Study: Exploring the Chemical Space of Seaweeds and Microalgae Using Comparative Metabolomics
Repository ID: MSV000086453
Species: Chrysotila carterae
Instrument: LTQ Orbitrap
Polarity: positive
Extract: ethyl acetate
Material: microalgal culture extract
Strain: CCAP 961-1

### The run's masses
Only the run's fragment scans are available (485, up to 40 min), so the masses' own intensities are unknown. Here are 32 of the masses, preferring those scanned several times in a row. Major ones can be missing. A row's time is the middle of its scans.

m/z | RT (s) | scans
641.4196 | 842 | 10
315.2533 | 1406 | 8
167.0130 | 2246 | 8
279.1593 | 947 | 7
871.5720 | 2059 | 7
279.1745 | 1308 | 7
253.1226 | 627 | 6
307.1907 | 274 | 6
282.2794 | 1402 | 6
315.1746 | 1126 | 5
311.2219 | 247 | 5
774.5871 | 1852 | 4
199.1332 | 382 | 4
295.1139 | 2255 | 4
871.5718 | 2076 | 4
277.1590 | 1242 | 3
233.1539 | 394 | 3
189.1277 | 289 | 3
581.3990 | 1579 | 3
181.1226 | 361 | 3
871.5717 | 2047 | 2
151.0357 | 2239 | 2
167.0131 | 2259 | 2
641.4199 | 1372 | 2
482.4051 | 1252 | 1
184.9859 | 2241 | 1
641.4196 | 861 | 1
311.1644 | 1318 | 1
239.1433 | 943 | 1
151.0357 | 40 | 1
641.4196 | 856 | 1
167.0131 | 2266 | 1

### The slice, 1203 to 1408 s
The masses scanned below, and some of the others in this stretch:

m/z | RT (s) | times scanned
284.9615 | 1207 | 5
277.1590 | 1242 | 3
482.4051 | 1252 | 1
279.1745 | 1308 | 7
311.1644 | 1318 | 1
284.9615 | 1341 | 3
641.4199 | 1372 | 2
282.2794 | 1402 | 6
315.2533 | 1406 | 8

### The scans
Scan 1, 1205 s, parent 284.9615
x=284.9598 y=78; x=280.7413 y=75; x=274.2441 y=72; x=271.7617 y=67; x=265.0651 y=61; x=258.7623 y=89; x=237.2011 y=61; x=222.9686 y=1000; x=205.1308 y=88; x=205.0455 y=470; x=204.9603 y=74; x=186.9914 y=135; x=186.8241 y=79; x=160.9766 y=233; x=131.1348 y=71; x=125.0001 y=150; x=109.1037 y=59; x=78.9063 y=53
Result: Likely Tris(2-chloroethyl) phosphate, O=P(OCCCl)(OCCCl)OCCCl (C6H12Cl3O4P, [M+H]+). (p = 0.89). Likely class: Organic phosphoric acids and derivatives. This scan alone may not settle the call.
Chance of each structure for C6H12Cl3O4P [M+H]+: Tris(2-chloroethyl) phosphate, O=P(OCCCl)(OCCCl)OCCCl (0.89); not listed (0.11)

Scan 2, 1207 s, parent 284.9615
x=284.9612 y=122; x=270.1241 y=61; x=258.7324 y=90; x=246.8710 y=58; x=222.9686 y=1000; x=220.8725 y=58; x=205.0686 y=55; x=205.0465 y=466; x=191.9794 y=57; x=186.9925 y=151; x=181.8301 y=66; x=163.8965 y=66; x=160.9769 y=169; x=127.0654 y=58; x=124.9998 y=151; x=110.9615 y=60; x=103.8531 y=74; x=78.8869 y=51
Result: Likely Tris(2-chloroethyl) phosphate, O=P(OCCCl)(OCCCl)OCCCl (C6H12Cl3O4P, [M+H]+). (p = 0.89). Likely class: Organic phosphoric acids and derivatives. This scan alone may not settle the call.
Chance of each structure for C6H12Cl3O4P [M+H]+: Tris(2-chloroethyl) phosphate, O=P(OCCCl)(OCCCl)OCCCl (0.89); not listed (0.11)

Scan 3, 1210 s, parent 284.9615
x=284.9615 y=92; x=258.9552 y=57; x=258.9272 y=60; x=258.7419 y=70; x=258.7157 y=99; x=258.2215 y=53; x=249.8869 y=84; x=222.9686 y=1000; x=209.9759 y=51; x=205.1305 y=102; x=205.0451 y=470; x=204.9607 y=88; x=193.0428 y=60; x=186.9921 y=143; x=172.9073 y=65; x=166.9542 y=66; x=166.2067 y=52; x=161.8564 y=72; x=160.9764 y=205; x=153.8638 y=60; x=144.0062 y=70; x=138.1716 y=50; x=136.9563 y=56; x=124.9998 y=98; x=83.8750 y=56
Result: Likely Tris(2-chloroethyl) phosphate, O=P(OCCCl)(OCCCl)OCCCl (C6H12Cl3O4P, [M+H]+). (p = 0.89). Likely class: Organic phosphoric acids and derivatives. This scan alone may not settle the call.
Chance of each structure for C6H12Cl3O4P [M+H]+: Tris(2-chloroethyl) phosphate, O=P(OCCCl)(OCCCl)OCCCl (0.89); not listed (0.11)

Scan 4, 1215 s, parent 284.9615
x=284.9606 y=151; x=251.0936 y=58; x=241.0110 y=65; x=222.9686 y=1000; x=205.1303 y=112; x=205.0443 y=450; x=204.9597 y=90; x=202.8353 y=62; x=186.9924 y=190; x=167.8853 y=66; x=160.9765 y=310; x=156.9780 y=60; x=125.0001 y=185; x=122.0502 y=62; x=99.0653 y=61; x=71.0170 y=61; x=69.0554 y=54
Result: Likely Tris(2-chloroethyl) phosphate, O=P(OCCCl)(OCCCl)OCCCl (C6H12Cl3O4P, [M+H]+). (p = 0.89). Likely class: Organic phosphoric acids and derivatives. This scan alone may not settle the call.
Chance of each structure for C6H12Cl3O4P [M+H]+: Tris(2-chloroethyl) phosphate, O=P(OCCCl)(OCCCl)OCCCl (0.89); not listed (0.11)

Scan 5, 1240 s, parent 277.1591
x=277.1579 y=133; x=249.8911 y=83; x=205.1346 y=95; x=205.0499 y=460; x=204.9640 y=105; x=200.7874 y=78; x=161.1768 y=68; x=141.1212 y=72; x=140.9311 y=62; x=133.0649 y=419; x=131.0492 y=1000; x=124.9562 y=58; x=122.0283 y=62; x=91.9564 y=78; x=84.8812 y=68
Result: Best ion formula, uncertain: C20H21O+. This scan alone may not settle the call. (p = 0.68).
Peaks: 277.1579 = C20H21O+ (precursor); 133.0649 = C9H9O+; 131.0492 = C9H7O+

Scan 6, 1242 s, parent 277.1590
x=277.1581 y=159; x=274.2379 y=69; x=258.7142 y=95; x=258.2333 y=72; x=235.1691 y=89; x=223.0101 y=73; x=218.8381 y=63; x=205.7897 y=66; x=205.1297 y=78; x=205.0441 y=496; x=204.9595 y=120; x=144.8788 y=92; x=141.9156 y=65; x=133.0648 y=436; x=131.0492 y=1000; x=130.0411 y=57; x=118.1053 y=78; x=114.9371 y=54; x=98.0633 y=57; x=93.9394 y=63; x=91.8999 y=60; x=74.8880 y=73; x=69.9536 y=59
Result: Best ion formula, uncertain: C20H21O+. This scan alone may not settle the call. (p = 0.71).
Peaks: 277.1581 = C20H21O+ (precursor); 133.0648 = C9H9O+; 131.0492 = C9H7O+

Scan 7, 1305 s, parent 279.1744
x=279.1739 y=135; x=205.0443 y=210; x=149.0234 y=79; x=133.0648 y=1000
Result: Tentative formulas, best first: C20H23O+, score 0.11.

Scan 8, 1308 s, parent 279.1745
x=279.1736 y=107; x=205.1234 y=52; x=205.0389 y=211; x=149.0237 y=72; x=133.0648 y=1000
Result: Tentative formulas, best first: C20H23O+, score 0.17.

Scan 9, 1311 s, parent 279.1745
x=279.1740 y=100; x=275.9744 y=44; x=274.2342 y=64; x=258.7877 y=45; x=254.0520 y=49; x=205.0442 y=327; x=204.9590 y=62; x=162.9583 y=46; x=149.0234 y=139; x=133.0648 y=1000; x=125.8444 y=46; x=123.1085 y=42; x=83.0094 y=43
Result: Composition C20H23O+; not identified further. This scan alone may not settle the call. (p = 0.97).
Peaks: 279.1740 = C20H23O+ (precursor); 133.0648 = C9H9O+

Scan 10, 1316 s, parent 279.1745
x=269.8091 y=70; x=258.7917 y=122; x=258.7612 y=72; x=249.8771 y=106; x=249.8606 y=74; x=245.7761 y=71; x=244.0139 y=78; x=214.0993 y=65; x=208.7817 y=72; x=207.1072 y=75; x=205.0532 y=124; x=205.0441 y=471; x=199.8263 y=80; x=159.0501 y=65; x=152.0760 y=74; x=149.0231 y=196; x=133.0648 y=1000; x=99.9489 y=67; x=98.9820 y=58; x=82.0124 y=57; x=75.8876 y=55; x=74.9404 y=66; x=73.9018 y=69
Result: Composition C20H23O+; not identified further. This scan alone may not settle the call. Some main peaks are unassigned, so the spectrum may be mixed.

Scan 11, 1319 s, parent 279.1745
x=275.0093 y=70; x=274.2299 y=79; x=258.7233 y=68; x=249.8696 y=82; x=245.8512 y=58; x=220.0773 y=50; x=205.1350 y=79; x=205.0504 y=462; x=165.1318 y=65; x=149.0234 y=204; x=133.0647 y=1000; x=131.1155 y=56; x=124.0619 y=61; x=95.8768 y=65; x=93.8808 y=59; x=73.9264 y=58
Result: Composition C20H23O+; not identified further. This scan alone may not settle the call. (p = 0.97).
Peaks: 133.0647 = C9H9O+

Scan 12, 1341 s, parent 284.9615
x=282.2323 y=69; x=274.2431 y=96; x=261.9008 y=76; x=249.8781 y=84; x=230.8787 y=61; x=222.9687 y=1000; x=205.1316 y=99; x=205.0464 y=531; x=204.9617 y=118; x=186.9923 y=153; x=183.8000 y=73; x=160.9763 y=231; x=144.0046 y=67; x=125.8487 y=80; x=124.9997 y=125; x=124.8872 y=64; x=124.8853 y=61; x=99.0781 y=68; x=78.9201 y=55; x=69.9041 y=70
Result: Likely Tris(2-chloroethyl) phosphate, O=P(OCCCl)(OCCCl)OCCCl (C6H12Cl3O4P, [M+H]+). (p = 0.89). Likely class: Organic phosphoric acids and derivatives. This scan alone may not settle the call.
Chance of each structure for C6H12Cl3O4P [M+H]+: Tris(2-chloroethyl) phosphate, O=P(OCCCl)(OCCCl)OCCCl (0.89); not listed (0.11)

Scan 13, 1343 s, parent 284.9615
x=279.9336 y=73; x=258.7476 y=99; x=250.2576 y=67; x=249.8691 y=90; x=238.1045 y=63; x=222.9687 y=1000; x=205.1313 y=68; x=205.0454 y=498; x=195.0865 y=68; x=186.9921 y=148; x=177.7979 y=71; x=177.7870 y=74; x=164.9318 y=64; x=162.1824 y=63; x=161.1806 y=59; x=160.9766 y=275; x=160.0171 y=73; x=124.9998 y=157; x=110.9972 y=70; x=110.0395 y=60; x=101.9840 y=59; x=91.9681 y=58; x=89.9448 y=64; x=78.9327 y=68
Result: Likely Tris(2-chloroethyl) phosphate, O=P(OCCCl)(OCCCl)OCCCl (C6H12Cl3O4P, [M+H]+). (p = 0.89). Likely class: Organic phosphoric acids and derivatives. This scan alone may not settle the call.
Chance of each structure for C6H12Cl3O4P [M+H]+: Tris(2-chloroethyl) phosphate, O=P(OCCCl)(OCCCl)OCCCl (0.89); not listed (0.11)

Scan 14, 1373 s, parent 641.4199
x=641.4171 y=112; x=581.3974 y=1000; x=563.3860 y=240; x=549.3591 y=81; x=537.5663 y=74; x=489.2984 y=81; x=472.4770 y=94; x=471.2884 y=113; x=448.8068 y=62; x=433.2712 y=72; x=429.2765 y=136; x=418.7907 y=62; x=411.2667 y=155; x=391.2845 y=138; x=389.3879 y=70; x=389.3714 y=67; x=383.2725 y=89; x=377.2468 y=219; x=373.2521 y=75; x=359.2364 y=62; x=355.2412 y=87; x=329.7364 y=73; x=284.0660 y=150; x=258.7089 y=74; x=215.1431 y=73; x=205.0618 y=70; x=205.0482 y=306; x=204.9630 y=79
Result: Composition C42H57O5+; not identified further. (p = 0.94). Likely class: Prenol lipids.
Peaks: 641.4171 = C42H57O5+ (precursor); 581.3974 = C40H53O3+ (C2H4O2 lost); 471.2884 = C32H39O3+; 391.2845 = C24H39O4+; 383.2725 = C29H35+; 377.2468 = C26H33O2+; 373.2521 = C27H33O+; 359.2364 = C26H31O+; 355.2412 = C27H31+; 215.1431 = C15H19O+
Chance of each structure for C42H58O6 [M+H-H2O]+: Fucoxanthin, CC(=O)OC1CC(C)(C)C(=C=CC(C)=CC=CC(C)=CC=CC=C(C)C=CC=C(C)C(=O)CC23OC2(C)CC(O)CC3(C)C)C(C)(O)C1 (0.17); not listed (0.83)

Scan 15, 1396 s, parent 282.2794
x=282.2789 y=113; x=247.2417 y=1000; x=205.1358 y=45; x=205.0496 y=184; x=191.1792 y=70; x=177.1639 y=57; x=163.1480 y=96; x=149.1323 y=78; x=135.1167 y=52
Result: Composition C18H36NO+; not identified further. This scan alone may not settle the call. (p = 0.91).
Peaks: 282.2789 = C18H36NO+ (precursor); 247.2417 = C18H31+ (H2O + NH3 lost); 149.1323 = C11H17+; 135.1167 = C10H15+

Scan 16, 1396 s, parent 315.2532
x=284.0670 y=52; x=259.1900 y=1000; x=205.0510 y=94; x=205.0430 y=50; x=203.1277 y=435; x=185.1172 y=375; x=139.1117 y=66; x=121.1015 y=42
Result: C18H34O4, [M+H]+: Dibutyl sebacate or an isomer (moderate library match). CCCCOC(=O)CCCCCCCCC(=O)OCCCC. Compound class: Lipids and lipid-like molecules / Fatty Acyls.
Peaks: 259.1900 = C14H27O4+ (C4H8 lost); 203.1277 = C10H19O4+; 185.1172 = C10H17O3+; 139.1117 = C9H15O+; 121.1015 = C9H13+

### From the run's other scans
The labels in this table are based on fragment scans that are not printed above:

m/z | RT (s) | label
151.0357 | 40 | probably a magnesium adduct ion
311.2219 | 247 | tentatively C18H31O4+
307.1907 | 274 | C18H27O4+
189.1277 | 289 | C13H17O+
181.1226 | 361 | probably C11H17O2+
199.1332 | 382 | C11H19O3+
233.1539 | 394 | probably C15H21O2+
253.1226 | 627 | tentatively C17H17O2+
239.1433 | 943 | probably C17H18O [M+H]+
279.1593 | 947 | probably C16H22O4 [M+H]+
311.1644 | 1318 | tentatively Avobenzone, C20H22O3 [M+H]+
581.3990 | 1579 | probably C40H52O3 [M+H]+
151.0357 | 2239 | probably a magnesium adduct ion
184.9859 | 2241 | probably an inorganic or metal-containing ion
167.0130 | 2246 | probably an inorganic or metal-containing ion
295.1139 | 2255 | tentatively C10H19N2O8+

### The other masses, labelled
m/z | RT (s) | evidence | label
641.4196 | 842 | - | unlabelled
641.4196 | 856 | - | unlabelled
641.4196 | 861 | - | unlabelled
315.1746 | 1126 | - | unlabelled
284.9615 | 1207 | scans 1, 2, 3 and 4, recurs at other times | likely Tris(2-chloroethyl) phosphate, C6H12Cl3O4P [M+H]+, usually a lab contaminant (perhaps background, or a peak's tail)
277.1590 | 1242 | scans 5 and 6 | tentatively C20H21O+
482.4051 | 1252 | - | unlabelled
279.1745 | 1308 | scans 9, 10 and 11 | probably C20H23O+
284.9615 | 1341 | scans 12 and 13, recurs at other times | likely Tris(2-chloroethyl) phosphate, C6H12Cl3O4P [M+H]+, usually a lab contaminant (perhaps background, or a peak's tail)
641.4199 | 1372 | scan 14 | C42H57O5+
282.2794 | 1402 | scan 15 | probably C18H36NO+
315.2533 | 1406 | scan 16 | tentatively Dibutyl sebacate or an isomer, C18H34O4 [M+H]+, usually a lab contaminant
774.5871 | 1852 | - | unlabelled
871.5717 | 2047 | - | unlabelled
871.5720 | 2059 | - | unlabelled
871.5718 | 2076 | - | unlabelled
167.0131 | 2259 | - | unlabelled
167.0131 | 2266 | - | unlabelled